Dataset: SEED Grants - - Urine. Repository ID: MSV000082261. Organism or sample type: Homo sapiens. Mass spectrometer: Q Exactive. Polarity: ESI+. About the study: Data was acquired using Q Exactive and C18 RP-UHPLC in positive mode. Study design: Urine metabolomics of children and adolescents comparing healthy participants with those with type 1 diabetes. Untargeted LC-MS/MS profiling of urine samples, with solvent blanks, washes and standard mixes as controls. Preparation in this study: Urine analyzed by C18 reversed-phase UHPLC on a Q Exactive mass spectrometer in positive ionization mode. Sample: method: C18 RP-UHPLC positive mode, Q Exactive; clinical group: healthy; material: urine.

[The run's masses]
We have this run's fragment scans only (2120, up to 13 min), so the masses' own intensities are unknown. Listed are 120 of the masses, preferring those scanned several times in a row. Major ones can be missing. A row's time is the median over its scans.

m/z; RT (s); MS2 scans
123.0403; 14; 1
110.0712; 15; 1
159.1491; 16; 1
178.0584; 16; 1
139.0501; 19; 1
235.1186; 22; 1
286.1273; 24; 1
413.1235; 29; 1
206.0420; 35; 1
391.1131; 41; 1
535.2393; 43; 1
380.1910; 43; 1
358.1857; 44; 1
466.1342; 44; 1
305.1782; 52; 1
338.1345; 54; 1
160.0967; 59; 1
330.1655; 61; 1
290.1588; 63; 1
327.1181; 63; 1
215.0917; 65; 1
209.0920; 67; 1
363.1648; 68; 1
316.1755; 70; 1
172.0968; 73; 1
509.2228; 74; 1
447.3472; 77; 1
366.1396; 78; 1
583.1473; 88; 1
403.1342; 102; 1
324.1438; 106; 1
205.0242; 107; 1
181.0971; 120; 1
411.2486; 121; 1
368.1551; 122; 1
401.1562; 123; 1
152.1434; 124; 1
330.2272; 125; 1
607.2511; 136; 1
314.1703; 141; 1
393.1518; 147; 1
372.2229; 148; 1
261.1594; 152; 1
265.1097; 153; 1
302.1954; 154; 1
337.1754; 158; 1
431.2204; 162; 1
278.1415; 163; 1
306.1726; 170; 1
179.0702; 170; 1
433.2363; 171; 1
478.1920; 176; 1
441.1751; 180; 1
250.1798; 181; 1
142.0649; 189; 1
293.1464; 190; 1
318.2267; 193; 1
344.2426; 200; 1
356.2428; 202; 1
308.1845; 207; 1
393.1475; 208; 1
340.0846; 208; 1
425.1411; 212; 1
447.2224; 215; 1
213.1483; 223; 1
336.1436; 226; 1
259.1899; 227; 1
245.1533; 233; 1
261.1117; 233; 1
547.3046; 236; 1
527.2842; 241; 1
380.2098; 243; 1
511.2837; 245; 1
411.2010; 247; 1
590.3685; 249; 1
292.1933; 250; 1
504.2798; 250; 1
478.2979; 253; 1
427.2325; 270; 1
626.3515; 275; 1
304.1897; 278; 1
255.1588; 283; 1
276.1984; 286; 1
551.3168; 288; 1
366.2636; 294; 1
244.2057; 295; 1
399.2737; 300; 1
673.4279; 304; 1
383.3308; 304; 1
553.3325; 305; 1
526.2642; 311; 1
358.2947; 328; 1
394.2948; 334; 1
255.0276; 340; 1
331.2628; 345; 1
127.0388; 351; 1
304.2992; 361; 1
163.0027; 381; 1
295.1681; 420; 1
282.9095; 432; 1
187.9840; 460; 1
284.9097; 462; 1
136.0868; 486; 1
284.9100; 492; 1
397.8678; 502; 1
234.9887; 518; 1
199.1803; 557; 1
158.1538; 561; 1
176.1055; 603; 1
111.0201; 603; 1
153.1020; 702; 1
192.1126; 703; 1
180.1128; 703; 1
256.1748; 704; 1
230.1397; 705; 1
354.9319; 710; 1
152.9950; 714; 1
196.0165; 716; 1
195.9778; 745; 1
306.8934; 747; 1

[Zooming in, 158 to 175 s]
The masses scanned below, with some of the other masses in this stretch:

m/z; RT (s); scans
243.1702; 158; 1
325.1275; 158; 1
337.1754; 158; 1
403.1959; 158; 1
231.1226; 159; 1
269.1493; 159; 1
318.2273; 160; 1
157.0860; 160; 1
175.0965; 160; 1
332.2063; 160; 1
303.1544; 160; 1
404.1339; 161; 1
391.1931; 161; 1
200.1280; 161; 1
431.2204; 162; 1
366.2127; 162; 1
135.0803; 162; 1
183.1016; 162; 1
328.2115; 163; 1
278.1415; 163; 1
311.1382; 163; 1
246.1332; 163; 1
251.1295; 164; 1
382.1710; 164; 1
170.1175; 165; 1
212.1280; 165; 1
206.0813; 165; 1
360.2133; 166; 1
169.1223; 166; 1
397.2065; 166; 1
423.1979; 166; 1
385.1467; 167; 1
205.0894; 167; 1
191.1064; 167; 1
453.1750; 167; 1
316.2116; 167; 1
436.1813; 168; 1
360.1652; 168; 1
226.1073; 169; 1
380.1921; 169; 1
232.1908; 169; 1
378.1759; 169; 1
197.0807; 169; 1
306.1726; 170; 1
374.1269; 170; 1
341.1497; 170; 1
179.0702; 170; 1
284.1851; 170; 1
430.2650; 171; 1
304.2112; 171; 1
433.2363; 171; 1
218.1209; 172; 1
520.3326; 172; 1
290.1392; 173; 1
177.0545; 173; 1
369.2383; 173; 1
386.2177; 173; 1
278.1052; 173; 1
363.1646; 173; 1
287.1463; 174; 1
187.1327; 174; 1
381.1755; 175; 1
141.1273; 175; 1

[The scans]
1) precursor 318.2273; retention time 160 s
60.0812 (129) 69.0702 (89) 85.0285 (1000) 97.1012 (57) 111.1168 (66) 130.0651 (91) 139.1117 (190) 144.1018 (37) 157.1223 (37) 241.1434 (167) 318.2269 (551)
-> Fragments are those of a acylcarnitine. Mass fits CAR 9:0;O, C16H31NO5, as [M+H]+.
Peak assignments:
60.0812 C3H10N+
69.0702 C5H9+
85.0285 C4H5O2+
97.1012 C7H13+
111.1168 C8H15+
130.0651 C9H8N+
139.1117 C9H15O+
241.1434 C13H21O4+
318.2269 precursor

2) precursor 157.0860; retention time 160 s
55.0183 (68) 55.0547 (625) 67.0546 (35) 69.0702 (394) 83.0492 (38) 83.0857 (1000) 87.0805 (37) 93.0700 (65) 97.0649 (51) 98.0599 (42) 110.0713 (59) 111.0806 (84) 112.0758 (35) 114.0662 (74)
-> Composition C8H13O3+; not identified further. Estimated probability 1.00.
Peak assignments:
55.0183 C3H3O+
55.0547 C4H7+
69.0702 C5H9+ (loss of C3H4O3)
83.0857 C6H11+ (loss of C2H2O3)
93.0700 C7H9+ (loss of CH2O2 + H2O)
97.0649 C6H9O+ (loss of C2H4O2)
111.0806 C7H11O+ (loss of CH2O2)

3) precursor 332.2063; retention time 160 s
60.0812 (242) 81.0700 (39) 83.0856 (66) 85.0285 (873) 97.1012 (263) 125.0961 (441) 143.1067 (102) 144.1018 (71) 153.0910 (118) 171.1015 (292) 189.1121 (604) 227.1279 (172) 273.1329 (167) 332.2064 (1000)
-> Lipid: CAR 9:1;O2 (C16H29NO6, [M+H]+).
Peak assignments:
60.0812 C3H10N+
81.0700 C6H9+
83.0856 C6H11+
85.0285 C4H5O2+
97.1012 C7H13+
125.0961 C8H13O+
143.1067 C8H15O2+
144.1018 C7H14NO2+
153.0910 C9H13O2+
171.1015 C9H15O3+
189.1121 C9H17O4+
227.1279 C12H19O4+
273.1329 C13H21O6+ (loss of C3H9N)
332.2064 precursor

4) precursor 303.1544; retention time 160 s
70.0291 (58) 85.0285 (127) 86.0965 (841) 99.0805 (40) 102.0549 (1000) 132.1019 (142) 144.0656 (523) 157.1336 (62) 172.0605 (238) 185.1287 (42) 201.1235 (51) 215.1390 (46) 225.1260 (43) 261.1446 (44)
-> C13H23N2O6+; most likely C13H22N2O6 as [M+H]+. No structure assigned. Estimated probability 0.90. Class: Carboxylic acids and derivatives.
Peak assignments:
70.0291 C3H4NO+
85.0285 C4H5O2+
86.0965 C5H12N+
99.0805 C6H11O+
102.0549 C4H8NO2+
132.1019 C6H14NO2+
144.0656 C6H10NO3+
157.1336 C8H17N2O+
172.0605 C7H10NO4+
185.1287 C9H17N2O2+
201.1235 C9H17N2O3+
215.1390 C10H19N2O3+ (loss of C3H4O3)
261.1446 C11H21N2O5+ (loss of C2H2O)

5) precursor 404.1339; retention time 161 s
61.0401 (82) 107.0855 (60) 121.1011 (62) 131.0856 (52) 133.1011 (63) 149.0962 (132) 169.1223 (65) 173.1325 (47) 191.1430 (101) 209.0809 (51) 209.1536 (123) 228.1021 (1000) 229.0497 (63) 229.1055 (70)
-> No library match. Formula candidates: C20H22NO8+ 0.85. Under C20H22NO8+: peaks explained: 229.0497 C13H9O4+, 228.1021 C14H14NO2+, 209.0809 C11H13O4+, 173.1325 C13H17+, 169.1223 C10H17O2+, 149.0962 C10H13O+, 133.1011 C10H13+, 131.0856 C10H11+, 121.1011 C9H13+, 107.0855 C8H11+. Mass differences fit C6H8O6 to 228.1021.

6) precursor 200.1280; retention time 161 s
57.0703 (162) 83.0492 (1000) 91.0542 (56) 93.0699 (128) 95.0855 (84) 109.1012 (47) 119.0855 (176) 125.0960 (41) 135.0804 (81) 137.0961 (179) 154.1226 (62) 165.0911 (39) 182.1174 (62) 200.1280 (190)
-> Composition C10H18NO3+; not identified further. Estimated probability 1.00.
Peak assignments:
57.0703 C4H9+
83.0492 C5H7O+
91.0542 C7H7+
93.0699 C7H9+
95.0855 C7H11+
109.1012 C8H13+ (loss of C2H5NO3)
119.0855 C9H11+
125.0960 C8H13O+ (loss of C2H5NO2)
135.0804 C9H11O+
137.0961 C9H13O+ (loss of CH5NO2)
154.1226 C9H16NO+ (loss of CH2O2)
182.1174 C10H16NO2+ (loss of H2O)
200.1280 precursor

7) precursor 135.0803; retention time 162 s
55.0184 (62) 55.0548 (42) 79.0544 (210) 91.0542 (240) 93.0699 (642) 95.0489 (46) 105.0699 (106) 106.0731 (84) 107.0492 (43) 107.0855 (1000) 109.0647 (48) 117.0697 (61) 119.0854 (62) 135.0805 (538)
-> Composition C9H11O+; not identified further. Estimated probability 1.00.
Peak assignments:
55.0184 C3H3O+ (loss of C6H8)
55.0548 C4H7+ (loss of C5H4O)
79.0544 C6H7+ (loss of C3H4O)
91.0542 C7H7+ (loss of C2H4O)
93.0699 C7H9+ (loss of C2H2O)
95.0489 C6H7O+ (loss of C3H4)
105.0699 C8H9+ (loss of CH2O)
107.0492 C7H7O+ (loss of C2H4)
107.0855 C8H11+ (loss of CO)
109.0647 C7H9O+ (loss of C2H2)
117.0697 C9H9+ (loss of H2O)
135.0805 precursor

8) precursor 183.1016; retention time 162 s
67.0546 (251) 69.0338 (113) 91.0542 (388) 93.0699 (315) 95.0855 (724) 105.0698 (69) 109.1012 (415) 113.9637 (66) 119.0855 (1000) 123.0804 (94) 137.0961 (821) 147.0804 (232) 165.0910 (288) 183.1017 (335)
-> Composition C10H15O3+; not identified further. Estimated probability 1.00.
Peak assignments:
67.0546 C5H7+
69.0338 C4H5O+
91.0542 C7H7+ (loss of C3H8O3)
93.0699 C7H9+ (loss of C3H6O3)
95.0855 C7H11+ (loss of C3H4O3)
105.0698 C8H9+ (loss of C2H6O3)
109.1012 C8H13+ (loss of C2H2O3)
119.0855 C9H11+ (loss of CH2O2 + H2O)
123.0804 C8H11O+ (loss of C2H4O2)
137.0961 C9H13O+ (loss of CH2O2)
147.0804 C10H11O+ (loss of 2 H2O)
165.0910 C10H13O2+ (loss of H2O)
183.1017 precursor

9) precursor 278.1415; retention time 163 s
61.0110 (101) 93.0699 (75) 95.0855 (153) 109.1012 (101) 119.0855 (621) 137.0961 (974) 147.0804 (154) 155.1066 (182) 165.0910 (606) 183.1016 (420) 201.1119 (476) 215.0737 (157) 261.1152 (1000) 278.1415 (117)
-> Composition C12H24NO4S+; not identified further. Estimated probability 0.99.
Peak assignments:
61.0110 C2H5S+
93.0699 C7H9+
95.0855 C7H11+
109.1012 C8H13+
119.0855 C9H11+
137.0961 C9H13O+
147.0804 C10H11O+
155.1066 C9H15O2+
165.0910 C10H13O2+
183.1016 C10H15O3+
201.1119 C10H17O4+ (loss of C2H7NS)
215.0737 C10H15O3S+
261.1152 C12H21O4S+ (loss of NH3)
278.1415 precursor

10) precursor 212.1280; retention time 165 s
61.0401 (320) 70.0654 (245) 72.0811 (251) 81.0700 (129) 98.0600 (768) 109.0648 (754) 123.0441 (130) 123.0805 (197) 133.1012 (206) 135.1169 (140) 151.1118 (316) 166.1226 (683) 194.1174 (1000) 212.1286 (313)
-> C11H18NO3+; most likely C11H17NO3 as [M+H]+. No structure assigned. Estimated probability 0.93.
Peak assignments:
70.0654 C4H8N+
72.0811 C4H10N+
81.0700 C6H9+
98.0600 C5H8NO+
109.0648 C7H9O+
123.0441 C7H7O2+ (loss of C4H11NO)
123.0805 C8H11O+ (loss of C3H7NO2)
133.1012 C10H13+ (loss of CH5NO3)
135.1169 C10H15+ (loss of CH3NO3)
151.1118 C10H15O+ (loss of CH3NO2)
166.1226 C10H16NO+ (loss of CH2O2)
194.1174 C11H16NO2+ (loss of H2O)
212.1286 precursor

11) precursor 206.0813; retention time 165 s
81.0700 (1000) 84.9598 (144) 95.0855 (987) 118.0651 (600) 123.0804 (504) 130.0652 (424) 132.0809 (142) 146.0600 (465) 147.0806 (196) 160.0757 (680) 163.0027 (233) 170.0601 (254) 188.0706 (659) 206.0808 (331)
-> Composition C11H12NO3+; not identified further. Estimated probability 1.00.
Peak assignments:
81.0700 C6H9+
118.0651 C8H8N+ (loss of C3H4O3)
123.0804 C8H11O+ (loss of C3HNO2)
130.0652 C9H8N+ (loss of C2H4O3)
132.0809 C9H10N+ (loss of C2H2O3)
146.0600 C9H8NO+ (loss of C2H4O2)
147.0806 C10H11O+ (loss of CHNO2)
160.0757 C10H10NO+ (loss of CH2O2)
170.0601 C11H8NO+ (loss of 2 H2O)
188.0706 C11H10NO2+ (loss of H2O)
206.0808 precursor

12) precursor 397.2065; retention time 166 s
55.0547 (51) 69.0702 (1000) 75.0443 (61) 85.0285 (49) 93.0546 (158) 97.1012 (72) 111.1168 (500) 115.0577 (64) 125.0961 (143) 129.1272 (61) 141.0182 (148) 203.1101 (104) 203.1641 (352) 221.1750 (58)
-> C17H33O10+; most likely C17H32O10 as [M+H]+. No structure assigned. Estimated probability 0.99.
Peak assignments:
55.0547 C4H7+
69.0702 C5H9+
75.0443 C3H7O2+
85.0285 C4H5O2+
93.0546 C3H9O3+
97.1012 C7H13+
111.1168 C8H15+
125.0961 C8H13O+
129.1272 C8H17O+
141.0182 C6H5O4+
203.1641 C11H23O3+
221.1750 C11H25O4+

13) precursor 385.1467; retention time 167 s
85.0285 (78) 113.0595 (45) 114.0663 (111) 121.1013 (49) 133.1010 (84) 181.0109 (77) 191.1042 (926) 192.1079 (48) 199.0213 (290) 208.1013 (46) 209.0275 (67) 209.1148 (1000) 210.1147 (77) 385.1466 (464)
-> C16H26NaO9+; most likely C16H26O9 as [M+Na]+. No structure assigned. Estimated probability 0.98.
Peak assignments:
85.0285 C4H5O2+
113.0595 C6H9O2+
121.1013 C9H13+
133.1010 C10H13+
181.0109 C6H6NaO5+
191.1042 C10H16NaO2+
199.0213 C6H8NaO6+
209.0275 C4H10NaO8+
209.1148 C10H18NaO3+
385.1466 precursor

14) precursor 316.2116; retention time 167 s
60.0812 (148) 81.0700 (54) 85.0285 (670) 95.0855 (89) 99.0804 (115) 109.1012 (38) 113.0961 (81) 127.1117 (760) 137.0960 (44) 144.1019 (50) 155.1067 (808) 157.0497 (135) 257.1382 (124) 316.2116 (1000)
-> Level 3: CAR 9:1;O | C16H29NO5 | [M+H]+. The places of the oxygens and of any double bond are not determined.
Peak assignments:
60.0812 C3H10N+
81.0700 C6H9+
85.0285 C4H5O2+
95.0855 C7H11+
99.0804 C6H11O+
109.1012 C8H13+
113.0961 C7H13O+
127.1117 C8H15O+
137.0960 C9H13O+
144.1019 C7H14NO2+
155.1067 C9H15O2+
157.0497 C7H9O4+
257.1382 C13H21O5+ (loss of C3H9N)
316.2116 precursor

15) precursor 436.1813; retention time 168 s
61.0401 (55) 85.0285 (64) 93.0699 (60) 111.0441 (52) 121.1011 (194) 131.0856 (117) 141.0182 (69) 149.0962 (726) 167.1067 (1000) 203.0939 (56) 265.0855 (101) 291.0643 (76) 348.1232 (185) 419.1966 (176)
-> Tentative composition C18H30NO11+. Estimated probability 0.59.
Peak assignments:
85.0285 C4H5O2+
93.0699 C7H9+
111.0441 C6H7O2+
121.1011 C9H13+
131.0856 C10H11+
141.0182 C6H5O4+
149.0962 C10H13O+
167.1067 C10H15O2+

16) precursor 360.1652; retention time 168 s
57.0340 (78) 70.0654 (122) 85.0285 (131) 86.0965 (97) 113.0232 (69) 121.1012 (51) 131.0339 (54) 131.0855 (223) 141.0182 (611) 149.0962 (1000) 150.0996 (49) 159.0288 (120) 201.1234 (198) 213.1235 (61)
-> C16H26NO8+; most likely C16H22O8 as [M+NH4]+. No structure assigned. Estimated probability 0.96.
Peak assignments:
57.0340 C3H5O+
85.0285 C4H5O2+
113.0232 C5H5O3+
121.1012 C9H13+
131.0339 C5H7O4+
131.0855 C10H11+
141.0182 C6H5O4+
149.0962 C10H13O+
159.0288 C6H7O5+

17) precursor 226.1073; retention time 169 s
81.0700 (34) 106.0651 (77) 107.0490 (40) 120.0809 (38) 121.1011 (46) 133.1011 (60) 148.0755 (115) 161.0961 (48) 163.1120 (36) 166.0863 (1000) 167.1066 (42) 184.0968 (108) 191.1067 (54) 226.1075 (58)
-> Composition C11H16NO4+; not identified further. Estimated probability 0.99.
Peak assignments:
106.0651 C7H8N+
121.1011 C9H13+
133.1011 C10H13+ (loss of CH3NO4)
148.0755 C9H10NO+ (loss of C2H6O3)
166.0863 C9H12NO2+ (loss of C2H4O2)
167.1066 C10H15O2+ (loss of CHNO2)
184.0968 C9H14NO3+ (loss of C2H2O)
226.1075 precursor

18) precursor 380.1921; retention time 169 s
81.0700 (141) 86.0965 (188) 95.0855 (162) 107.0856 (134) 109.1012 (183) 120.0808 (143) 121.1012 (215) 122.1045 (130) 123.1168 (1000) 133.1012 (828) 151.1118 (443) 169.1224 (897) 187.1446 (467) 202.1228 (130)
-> Appears at about the same time as scan 13, and together they fit one molecule, C16H26O9, as [M+Na]+ there and [M+NH4]+ here. So this ion is probably C16H30NO9+.
Peak assignments:
81.0700 C6H9+
95.0855 C7H11+
107.0856 C8H11+
109.1012 C8H13+
121.1012 C9H13+
123.1168 C9H15+
133.1012 C10H13+
151.1118 C10H15O+
169.1224 C10H17O2+
202.1228 C13H16NO+

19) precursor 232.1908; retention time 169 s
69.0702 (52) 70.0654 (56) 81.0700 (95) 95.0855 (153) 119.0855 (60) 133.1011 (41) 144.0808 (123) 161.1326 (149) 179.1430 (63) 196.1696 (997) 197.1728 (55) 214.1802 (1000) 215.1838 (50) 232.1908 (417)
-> C12H26NO3+; most likely C12H25NO3 as [M+H]+. No structure assigned. Estimated probability 0.82.
Peak assignments:
69.0702 C5H9+
70.0654 C4H8N+
81.0700 C6H9+
95.0855 C7H11+
119.0855 C9H11+
133.1011 C10H13+
161.1326 C12H17+
179.1430 C12H19O+ (loss of 2 H2O + NH3)
196.1696 C12H22NO+ (loss of 2 H2O)
214.1802 C12H24NO2+ (loss of H2O)
232.1908 precursor

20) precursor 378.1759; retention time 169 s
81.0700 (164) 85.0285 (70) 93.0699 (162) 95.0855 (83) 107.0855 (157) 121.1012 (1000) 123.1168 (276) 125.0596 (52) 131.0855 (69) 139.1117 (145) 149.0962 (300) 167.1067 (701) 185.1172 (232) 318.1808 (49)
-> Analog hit: [(2S,3R,4S,5S,6R)-3,4,5-trihydroxy-6-(hydroxymethyl)oxan-2-yl] (2E,6E)-8-hydroxy-2,6-dimethylocta-2,6-dienoate | CC(=CCO)CCC=C(C)C(=O)OC1OC(CO)C(O)C(O)C1O | [M+NH4]+ | delta +13.9793 | +O -H2. Formula C16H24O9, [M+NH4]+. The link is tentative.
Peak assignments:
81.0700 C6H9+
85.0285 C4H5O2+
93.0699 C7H9+
95.0855 C7H11+
107.0855 C8H11+
121.1012 C9H13+
123.1168 C9H15+
125.0596 C7H9O2+
131.0855 C10H11+
139.1117 C9H15O+
149.0962 C10H13O+
167.1067 C10H15O2+
185.1172 C10H17O3+

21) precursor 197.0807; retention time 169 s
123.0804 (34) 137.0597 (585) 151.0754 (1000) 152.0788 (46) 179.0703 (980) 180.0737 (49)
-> Composition C10H13O4+; not identified further. Estimated probability 1.00.
Peak assignments:
137.0597 C8H9O2+ (loss of C2H4O2)
151.0754 C9H11O2+ (loss of CH2O2)
179.0703 C10H11O3+ (loss of H2O)

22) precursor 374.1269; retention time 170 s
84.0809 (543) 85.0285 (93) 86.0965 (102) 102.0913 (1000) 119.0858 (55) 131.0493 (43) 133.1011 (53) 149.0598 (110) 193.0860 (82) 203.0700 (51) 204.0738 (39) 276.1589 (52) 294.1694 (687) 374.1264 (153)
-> C16H24NO7S+; most likely C16H23NO7S as [M+H]+. No structure assigned. Estimated probability 0.93.
Peak assignments:
84.0809 C5H10N+
85.0285 C4H5O2+
86.0965 C5H12N+
102.0913 C5H12NO+
119.0858 C9H11+
131.0493 C9H7O+
133.1011 C10H13+
149.0598 C9H9O2+
193.0860 C11H13O3+
203.0700 C12H11O3+
276.1589 C16H22NO3+ (loss of H2O4S)
294.1694 C16H24NO4+ (loss of SO3)
374.1264 precursor
Ranked candidates for C16H23NO7S [M+H]+:
O=C(CCCCc1ccc(O)c(OS(=O)(=O)O)c1)N1CCC(O)CC1: 46%
O=C(CCCCc1ccc(O)c(OS(=O)(=O)O)c1)N1CCCC(O)C1 (in silico): 3%
not listed: 51%

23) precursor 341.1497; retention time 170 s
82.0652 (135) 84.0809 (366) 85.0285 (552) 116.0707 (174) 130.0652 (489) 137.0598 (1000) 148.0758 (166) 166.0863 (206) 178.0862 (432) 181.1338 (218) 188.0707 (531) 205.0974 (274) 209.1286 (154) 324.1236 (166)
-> [M+H]+ of C19H20N2O4; a weak lead is COc1cc(CNC(Cc2c[nH]c3ccccc23)C(=O)O)ccc1O or something close to it. Estimated probability 0.58.
Peak assignments:
82.0652 C5H8N+
84.0809 C5H10N+
85.0285 C4H5O2+
116.0707 C5H10NO2+
130.0652 C9H8N+
137.0598 C8H9O2+
148.0758 C9H10NO+
166.0863 C9H12NO2+
178.0862 C10H12NO2+
188.0707 C11H10NO2+
205.0974 C11H13N2O2+
209.1286 C11H17N2O2+
324.1236 C19H18NO4+ (loss of NH3)
Ranked candidates for C19H20N2O4 [M+H]+:
COc1cc(CNC(Cc2c[nH]c3ccccc23)C(=O)O)ccc1O: 22%
not listed: 78%

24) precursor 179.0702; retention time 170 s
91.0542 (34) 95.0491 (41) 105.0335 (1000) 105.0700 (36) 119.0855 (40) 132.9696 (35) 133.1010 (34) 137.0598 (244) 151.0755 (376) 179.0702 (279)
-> Composition C10H11O3+; not identified further. Estimated probability 1.00.
Peak assignments:
95.0491 C6H7O+ (loss of C4H4O2)
105.0335 C7H5O+ (loss of C3H6O2)
137.0598 C8H9O2+ (loss of C2H2O)
151.0755 C9H11O2+ (loss of CO)
179.0702 precursor

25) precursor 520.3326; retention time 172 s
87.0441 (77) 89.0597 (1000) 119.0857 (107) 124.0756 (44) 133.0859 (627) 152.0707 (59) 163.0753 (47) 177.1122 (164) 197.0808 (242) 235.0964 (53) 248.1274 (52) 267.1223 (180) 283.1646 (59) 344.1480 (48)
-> Tentative: undecaethylene glycol (C22H46O12, [M+NH4]+), OCCOCCOCCOCCOCCOCCOCCOCCOCCOCCOCCO, or a close isomer.
Peak assignments:
87.0441 C4H7O2+
89.0597 C4H9O2+
133.0859 C6H13O3+
177.1122 C8H17O4+

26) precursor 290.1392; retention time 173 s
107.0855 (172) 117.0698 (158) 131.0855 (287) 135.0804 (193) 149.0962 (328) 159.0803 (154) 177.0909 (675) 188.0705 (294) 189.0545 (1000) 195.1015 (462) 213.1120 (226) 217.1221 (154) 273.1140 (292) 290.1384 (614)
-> Composition C16H20NO4+; not identified further. Estimated probability 0.99.
Peak assignments:
107.0855 C8H11+
117.0698 C9H9+
131.0855 C10H11+
135.0804 C9H11O+
149.0962 C10H13O+
159.0803 C11H11O+
177.0909 C11H13O2+
188.0705 C11H10NO2+
189.0545 C11H9O3+
195.1015 C11H15O3+ (loss of C5H5NO)
213.1120 C11H17O4+ (loss of C5H3N)
217.1221 C14H17O2+ (loss of C2H3NO2)
290.1384 precursor

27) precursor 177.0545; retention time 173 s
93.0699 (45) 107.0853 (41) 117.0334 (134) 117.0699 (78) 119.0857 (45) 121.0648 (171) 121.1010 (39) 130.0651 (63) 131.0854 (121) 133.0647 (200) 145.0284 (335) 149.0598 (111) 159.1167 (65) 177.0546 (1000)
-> Composition C10H9O3+; not identified further. Estimated probability 1.00.
Peak assignments:
93.0699 C7H9+ (loss of C3O3)
117.0334 C8H5O+ (loss of C2H4O2)
121.0648 C8H9O+ (loss of C2O2)
133.0647 C9H9O+ (loss of CO2)
145.0284 C9H5O2+ (loss of CH4O)
149.0598 C9H9O2+ (loss of CO)
177.0546 precursor

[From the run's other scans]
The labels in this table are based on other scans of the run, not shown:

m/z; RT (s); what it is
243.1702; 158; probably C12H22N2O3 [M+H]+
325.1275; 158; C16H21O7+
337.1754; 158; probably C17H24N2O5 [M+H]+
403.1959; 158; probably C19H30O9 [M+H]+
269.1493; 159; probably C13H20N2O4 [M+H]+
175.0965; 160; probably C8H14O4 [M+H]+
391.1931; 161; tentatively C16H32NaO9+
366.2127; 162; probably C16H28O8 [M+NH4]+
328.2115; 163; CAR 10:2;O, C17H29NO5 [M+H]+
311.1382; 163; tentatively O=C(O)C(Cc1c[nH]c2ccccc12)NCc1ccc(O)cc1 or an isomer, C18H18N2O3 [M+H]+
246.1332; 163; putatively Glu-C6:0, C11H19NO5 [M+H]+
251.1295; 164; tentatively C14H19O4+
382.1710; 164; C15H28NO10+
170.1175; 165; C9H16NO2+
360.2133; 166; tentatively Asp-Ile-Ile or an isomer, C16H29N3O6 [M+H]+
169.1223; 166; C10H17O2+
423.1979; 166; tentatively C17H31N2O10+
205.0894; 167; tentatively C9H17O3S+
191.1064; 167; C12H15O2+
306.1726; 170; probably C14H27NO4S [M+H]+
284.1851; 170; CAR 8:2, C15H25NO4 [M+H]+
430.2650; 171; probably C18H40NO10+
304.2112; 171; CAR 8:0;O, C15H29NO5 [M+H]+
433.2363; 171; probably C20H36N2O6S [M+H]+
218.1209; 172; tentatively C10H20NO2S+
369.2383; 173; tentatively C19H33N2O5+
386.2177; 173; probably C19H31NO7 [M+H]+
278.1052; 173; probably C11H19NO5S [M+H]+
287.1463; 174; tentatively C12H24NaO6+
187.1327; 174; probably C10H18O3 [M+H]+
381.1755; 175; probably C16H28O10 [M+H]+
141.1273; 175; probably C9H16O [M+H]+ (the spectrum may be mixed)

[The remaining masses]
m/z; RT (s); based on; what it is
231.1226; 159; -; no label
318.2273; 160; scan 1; CAR 9:0;O, C16H31NO5 [M+H]+
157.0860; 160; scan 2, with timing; probably [M+H-H2O]+ of the molecule that gives 175.0965 (C8H14O4)
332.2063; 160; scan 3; CAR 9:1;O2, C16H29NO6 [M+H]+
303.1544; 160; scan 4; probably C13H22N2O6 [M+H]+
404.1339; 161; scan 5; no label
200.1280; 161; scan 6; C10H18NO3+
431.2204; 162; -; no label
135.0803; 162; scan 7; C9H11O+
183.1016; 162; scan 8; C10H15O3+
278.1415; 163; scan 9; C12H24NO4S+
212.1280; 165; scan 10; probably C11H17NO3 [M+H]+
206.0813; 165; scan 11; C11H12NO3+
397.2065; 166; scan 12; probably C17H32O10 [M+H]+
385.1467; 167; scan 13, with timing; probably [M+Na]+ of the molecule that gives 380.1921 (C16H26O9)
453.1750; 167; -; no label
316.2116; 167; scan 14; CAR 9:1;O, C16H29NO5 [M+H]+
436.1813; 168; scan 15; tentatively C18H30NO11+
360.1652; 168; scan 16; probably C16H22O8 [M+NH4]+
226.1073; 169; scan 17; C11H16NO4+
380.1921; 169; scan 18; probably C16H26O9 [M+NH4]+
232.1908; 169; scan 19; probably C12H25NO3 [M+H]+
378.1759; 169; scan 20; probably C16H24O9 [M+NH4]+
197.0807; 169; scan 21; C10H13O4+
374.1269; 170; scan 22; probably C16H23NO7S [M+H]+
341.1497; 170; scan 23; tentatively COc1cc(CNC(Cc2c[nH]c3ccccc23)C(=O)O)ccc1O or an isomer, C19H20N2O4 [M+H]+
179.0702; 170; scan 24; C10H11O3+
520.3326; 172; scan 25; tentatively undecaethylene glycol or an isomer, C22H46O12 [M+NH4]+, usually a lab contaminant
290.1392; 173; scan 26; C16H20NO4+
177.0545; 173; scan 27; C10H9O3+
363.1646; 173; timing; probably [M+H]+ of the molecule that gives 380.1921 (C16H26O9)

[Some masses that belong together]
- At 160 s, 2 masses probably come from one molecule, C8H14O4: 175.0965 [M+H]+ and 157.0860 [M+H-H2O]+.
- At 169 s, 3 masses probably come from one molecule, C16H26O9: 380.1921 [M+NH4]+, 363.1646 [M+H]+ and 385.1467 [M+Na]+.